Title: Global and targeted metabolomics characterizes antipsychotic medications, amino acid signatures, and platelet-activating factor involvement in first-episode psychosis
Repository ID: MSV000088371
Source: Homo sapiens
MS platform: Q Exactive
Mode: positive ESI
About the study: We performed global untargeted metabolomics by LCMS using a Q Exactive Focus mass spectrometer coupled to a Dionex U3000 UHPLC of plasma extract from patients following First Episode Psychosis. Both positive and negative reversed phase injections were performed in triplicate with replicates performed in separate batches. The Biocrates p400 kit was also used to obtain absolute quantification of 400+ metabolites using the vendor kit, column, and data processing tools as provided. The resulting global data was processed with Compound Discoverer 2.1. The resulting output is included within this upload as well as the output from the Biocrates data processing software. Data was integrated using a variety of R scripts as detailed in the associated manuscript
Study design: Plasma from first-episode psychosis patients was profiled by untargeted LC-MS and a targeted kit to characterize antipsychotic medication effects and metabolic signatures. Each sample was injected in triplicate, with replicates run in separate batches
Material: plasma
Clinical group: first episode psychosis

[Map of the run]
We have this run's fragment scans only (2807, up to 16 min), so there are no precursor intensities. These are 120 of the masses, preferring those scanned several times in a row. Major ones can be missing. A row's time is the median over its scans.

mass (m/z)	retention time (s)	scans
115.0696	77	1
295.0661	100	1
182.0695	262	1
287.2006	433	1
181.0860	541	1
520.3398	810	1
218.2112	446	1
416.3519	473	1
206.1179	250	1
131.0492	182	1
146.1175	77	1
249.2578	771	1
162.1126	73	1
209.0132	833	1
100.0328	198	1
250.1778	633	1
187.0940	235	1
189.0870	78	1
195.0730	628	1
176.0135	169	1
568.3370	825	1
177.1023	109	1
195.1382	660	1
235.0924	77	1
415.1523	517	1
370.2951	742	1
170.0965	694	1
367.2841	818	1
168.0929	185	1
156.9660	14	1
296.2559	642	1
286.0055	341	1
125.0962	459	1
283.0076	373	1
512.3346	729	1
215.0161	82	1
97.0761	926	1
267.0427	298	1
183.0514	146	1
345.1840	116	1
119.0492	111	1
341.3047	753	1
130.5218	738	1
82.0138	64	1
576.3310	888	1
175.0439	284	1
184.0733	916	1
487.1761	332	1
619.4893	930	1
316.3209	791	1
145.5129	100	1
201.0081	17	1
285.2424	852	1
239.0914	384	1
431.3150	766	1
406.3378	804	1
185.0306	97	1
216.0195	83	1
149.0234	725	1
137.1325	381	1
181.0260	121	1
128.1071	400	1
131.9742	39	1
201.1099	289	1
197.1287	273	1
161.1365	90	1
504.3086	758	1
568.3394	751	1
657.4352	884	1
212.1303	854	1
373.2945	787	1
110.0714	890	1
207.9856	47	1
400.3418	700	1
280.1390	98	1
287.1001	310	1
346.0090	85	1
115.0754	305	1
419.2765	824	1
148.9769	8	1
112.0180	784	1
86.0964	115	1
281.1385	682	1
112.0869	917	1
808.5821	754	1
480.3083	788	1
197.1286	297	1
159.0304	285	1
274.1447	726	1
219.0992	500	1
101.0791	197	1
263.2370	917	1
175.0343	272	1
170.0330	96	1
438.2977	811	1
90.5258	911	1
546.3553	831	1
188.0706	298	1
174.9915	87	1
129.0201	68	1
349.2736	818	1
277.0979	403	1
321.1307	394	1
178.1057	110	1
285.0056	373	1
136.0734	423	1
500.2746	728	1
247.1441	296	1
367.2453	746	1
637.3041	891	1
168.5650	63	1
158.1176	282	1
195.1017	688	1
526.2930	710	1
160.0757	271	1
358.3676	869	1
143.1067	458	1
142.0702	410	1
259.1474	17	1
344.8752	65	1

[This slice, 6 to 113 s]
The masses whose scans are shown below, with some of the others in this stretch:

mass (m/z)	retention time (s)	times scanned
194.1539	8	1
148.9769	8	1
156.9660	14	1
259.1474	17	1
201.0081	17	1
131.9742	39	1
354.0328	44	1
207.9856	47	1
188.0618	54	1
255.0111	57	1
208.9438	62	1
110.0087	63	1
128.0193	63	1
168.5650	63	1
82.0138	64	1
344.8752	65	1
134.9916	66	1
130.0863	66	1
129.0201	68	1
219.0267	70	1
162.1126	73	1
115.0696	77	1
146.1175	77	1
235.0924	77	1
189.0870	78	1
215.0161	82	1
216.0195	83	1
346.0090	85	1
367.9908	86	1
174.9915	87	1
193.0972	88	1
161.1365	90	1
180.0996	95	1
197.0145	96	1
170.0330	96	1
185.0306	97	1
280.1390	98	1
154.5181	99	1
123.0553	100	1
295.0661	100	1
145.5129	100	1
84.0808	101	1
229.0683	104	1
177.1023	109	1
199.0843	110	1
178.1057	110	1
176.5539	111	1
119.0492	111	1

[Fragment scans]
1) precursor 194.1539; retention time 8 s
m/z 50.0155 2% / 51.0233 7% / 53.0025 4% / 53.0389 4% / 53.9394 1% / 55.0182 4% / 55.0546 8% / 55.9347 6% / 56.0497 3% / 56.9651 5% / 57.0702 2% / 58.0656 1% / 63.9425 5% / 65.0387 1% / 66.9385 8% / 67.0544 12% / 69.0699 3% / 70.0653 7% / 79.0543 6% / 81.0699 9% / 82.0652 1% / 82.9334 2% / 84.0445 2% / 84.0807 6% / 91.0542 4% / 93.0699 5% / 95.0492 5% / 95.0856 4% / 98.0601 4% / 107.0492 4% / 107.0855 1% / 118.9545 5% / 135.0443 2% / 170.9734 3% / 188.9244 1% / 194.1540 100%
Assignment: Best ion formula, uncertain: C12H20NO+.

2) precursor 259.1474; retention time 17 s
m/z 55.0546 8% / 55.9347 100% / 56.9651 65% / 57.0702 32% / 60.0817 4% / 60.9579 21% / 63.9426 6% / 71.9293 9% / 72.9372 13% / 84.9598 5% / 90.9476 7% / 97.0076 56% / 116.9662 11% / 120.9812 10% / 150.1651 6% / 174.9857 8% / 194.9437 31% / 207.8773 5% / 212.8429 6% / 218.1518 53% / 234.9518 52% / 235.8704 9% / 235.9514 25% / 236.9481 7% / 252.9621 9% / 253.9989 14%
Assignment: Small ions: 57.0702 C4H9+, 55.0546 C4H7+. Formula: undetermined. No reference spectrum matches.

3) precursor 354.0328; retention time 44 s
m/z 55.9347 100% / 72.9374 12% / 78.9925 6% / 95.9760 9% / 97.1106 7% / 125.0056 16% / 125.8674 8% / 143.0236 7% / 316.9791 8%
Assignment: Reads as inorganic or metal-containing ion.

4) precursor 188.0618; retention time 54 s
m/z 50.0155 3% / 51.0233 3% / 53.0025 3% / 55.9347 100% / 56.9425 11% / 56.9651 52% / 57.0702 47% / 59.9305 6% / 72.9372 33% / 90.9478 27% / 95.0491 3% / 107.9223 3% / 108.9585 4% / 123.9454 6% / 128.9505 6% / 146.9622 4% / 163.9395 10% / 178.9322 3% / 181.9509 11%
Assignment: Reads as inorganic or metal-containing ion.

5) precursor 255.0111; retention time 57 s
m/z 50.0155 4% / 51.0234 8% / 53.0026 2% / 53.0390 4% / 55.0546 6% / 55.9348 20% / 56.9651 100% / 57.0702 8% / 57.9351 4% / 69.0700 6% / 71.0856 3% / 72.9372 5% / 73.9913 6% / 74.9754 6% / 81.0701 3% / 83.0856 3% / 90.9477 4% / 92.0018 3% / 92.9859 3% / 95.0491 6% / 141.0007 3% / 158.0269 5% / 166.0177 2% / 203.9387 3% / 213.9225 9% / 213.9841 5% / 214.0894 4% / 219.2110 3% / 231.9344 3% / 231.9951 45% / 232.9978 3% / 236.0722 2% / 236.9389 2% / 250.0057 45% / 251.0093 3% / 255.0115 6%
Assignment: Small ions: 51.0234 C4H3+. Formula: undetermined. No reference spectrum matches.

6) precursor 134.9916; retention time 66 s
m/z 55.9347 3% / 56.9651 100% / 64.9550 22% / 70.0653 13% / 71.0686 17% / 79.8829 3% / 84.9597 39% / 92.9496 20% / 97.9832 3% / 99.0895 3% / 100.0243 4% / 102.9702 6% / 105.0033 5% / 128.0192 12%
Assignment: Reads as inorganic or metal-containing ion.

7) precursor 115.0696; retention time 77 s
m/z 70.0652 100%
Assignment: Best ion formula, uncertain: C4H8N3O+. The selected precursor is its M+1 isotope peak.

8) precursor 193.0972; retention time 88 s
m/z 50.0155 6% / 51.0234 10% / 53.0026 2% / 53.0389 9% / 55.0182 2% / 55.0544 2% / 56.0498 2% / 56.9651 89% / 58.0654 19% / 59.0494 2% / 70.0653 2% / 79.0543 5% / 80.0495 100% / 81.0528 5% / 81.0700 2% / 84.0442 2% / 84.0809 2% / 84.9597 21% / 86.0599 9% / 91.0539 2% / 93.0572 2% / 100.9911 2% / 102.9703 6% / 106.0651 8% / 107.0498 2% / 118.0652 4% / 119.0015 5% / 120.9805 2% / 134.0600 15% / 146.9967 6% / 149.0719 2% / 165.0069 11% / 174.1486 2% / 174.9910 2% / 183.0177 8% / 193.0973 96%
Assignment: Likely 3-Hydroxycotinine, CN1C(=O)C(O)CC1c1cccnc1 (C10H12N2O2, [M+H]+). Likely class: Pyridines and derivatives.
Structure candidates for C10H12N2O2 [M+H]+, most likely first: 0.85 3-Hydroxycotinine, CN1C(=O)C(O)CC1c1cccnc1; 0.15 something else

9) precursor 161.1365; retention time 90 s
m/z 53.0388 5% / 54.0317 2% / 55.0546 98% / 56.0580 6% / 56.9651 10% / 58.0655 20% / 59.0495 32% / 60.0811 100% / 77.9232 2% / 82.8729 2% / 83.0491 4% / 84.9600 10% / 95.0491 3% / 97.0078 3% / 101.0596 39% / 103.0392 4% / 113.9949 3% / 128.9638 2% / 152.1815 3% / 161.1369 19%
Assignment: The ion is C8H18NO2+. The selected precursor is its M+1 isotope peak.

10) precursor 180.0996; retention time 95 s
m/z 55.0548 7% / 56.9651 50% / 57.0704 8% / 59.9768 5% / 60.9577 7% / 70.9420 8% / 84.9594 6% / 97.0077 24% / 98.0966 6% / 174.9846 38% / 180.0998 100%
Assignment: The ion is C8H15NNaO2+. This ion alone may not settle the call. Some main peaks are unassigned, so the spectrum may be mixed.

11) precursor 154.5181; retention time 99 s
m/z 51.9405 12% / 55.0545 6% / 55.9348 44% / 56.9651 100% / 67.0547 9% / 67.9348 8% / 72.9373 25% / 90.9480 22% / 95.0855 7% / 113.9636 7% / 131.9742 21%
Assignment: Reads as inorganic or metal-containing ion.

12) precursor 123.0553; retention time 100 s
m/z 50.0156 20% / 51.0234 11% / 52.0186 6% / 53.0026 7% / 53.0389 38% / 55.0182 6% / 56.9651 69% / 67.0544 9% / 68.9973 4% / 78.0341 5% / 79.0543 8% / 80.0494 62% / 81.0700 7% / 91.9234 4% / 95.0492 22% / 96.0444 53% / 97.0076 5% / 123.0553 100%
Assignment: Precursor loses HCN to 96.0444, HNCO to 80.0494. Best structure, with high confidence: Nicotinamide, NC(=O)c1cccnc1 (C6H6N2O, [M+H]+). Likely class: Pyridines and derivatives.
Structure candidates for C6H6N2O [M+H]+, most likely first: 0.93 Nicotinamide, NC(=O)c1cccnc1; 0.07 something else

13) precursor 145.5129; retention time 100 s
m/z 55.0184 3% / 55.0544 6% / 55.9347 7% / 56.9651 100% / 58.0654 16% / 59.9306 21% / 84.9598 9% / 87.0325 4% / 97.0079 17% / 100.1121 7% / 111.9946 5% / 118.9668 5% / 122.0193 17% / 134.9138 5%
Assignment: Formula: undetermined. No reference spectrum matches.

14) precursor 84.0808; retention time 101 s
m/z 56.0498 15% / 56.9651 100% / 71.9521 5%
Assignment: Precursor loses C2H4 to 56.0498. The ion is C5H10N+. This scan alone may not settle the call. Some main peaks are unassigned, so the spectrum may be mixed.

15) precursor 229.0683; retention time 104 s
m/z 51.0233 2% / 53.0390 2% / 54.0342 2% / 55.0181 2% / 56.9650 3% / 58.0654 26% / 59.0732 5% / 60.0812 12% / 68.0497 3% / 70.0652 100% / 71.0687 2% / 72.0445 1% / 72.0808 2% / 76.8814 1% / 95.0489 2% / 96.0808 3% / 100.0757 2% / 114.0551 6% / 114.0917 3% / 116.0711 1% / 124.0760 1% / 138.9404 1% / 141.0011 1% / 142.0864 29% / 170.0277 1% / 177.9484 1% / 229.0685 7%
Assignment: Small ions: 70.0652 C4H8N+, 58.0654 C3H8N+. Commonly read as 70.0652 (proline immonium), though other structures fit. Formula: undetermined. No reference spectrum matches.

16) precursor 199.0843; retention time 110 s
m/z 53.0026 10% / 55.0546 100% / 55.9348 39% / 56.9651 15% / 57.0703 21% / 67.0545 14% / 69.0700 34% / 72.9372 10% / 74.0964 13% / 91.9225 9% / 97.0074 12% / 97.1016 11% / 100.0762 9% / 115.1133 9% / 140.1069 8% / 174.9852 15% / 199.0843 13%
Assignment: Likely cotinine, CN1C(=O)CCC1c1cccnc1 (C10H12N2O, [M+Na]+). Likely class: Pyridines and derivatives. This ion alone may not settle the call.

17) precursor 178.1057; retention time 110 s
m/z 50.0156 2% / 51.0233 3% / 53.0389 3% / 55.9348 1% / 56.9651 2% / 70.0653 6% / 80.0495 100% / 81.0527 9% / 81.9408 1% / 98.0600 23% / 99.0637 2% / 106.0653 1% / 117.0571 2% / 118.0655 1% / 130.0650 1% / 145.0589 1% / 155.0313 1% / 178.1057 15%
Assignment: Likely cotinine, CN1C(=O)CCC1c1cccnc1 (C10H12N2O, [M+H]+). Likely class: Pyridines and derivatives. The selected precursor is its M+1 isotope peak.

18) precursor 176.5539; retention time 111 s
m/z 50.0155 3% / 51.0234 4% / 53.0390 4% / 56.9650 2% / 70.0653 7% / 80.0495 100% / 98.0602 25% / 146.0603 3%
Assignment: Formula: undetermined. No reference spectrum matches.

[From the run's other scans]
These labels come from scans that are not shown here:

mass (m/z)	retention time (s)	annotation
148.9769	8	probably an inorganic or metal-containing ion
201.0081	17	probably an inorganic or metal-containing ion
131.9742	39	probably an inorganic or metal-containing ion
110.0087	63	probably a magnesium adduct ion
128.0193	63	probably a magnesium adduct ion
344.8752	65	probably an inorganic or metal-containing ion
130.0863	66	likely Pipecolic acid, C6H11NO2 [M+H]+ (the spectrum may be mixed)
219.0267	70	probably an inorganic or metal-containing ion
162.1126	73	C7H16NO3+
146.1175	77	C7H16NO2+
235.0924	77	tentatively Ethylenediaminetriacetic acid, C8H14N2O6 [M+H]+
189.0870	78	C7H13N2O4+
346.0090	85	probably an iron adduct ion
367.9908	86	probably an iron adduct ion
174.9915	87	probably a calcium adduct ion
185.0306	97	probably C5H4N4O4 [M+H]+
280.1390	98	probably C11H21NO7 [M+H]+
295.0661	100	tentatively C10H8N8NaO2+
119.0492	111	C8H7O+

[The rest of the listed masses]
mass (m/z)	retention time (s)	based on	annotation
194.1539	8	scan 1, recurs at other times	tentatively C12H20NO+ (perhaps background, or a peak's tail)
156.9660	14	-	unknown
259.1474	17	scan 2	unknown
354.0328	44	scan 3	probably an inorganic or metal-containing ion
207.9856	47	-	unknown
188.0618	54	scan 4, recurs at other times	probably an inorganic or metal-containing ion (perhaps background, or a peak's tail)
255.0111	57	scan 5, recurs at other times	unknown (perhaps background, or a peak's tail)
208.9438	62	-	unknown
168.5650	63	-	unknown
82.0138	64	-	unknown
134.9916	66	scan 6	probably an inorganic or metal-containing ion
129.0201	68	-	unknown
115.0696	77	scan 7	perhaps an isotope peak of C4H8N3O+
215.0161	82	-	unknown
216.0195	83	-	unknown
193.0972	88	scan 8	likely 3-Hydroxycotinine, C10H12N2O2 [M+H]+
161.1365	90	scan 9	perhaps an isotope peak of C8H18NO2+
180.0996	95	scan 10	probably C8H15NNaO2+ (the spectrum may be mixed)
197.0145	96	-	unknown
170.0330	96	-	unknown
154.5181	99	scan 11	probably an inorganic or metal-containing ion
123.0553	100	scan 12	Nicotinamide, C6H6N2O [M+H]+
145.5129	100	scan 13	unknown
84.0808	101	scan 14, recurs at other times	probably C5H10N+ (the spectrum may be mixed) (perhaps background, or a peak's tail)
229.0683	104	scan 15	unknown
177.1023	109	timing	probably [M+H]+ of the molecule that gives 199.0843 (likely cotinine)
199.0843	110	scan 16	likely cotinine, C10H12N2O [M+Na]+
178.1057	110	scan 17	perhaps an isotope peak of C10H13N2O+
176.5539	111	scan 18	unknown

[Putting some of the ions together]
- At 110 s, 2 masses probably come from one molecule, likely cotinine (C10H12N2O): 199.0843 [M+Na]+ and 177.1023 [M+H]+.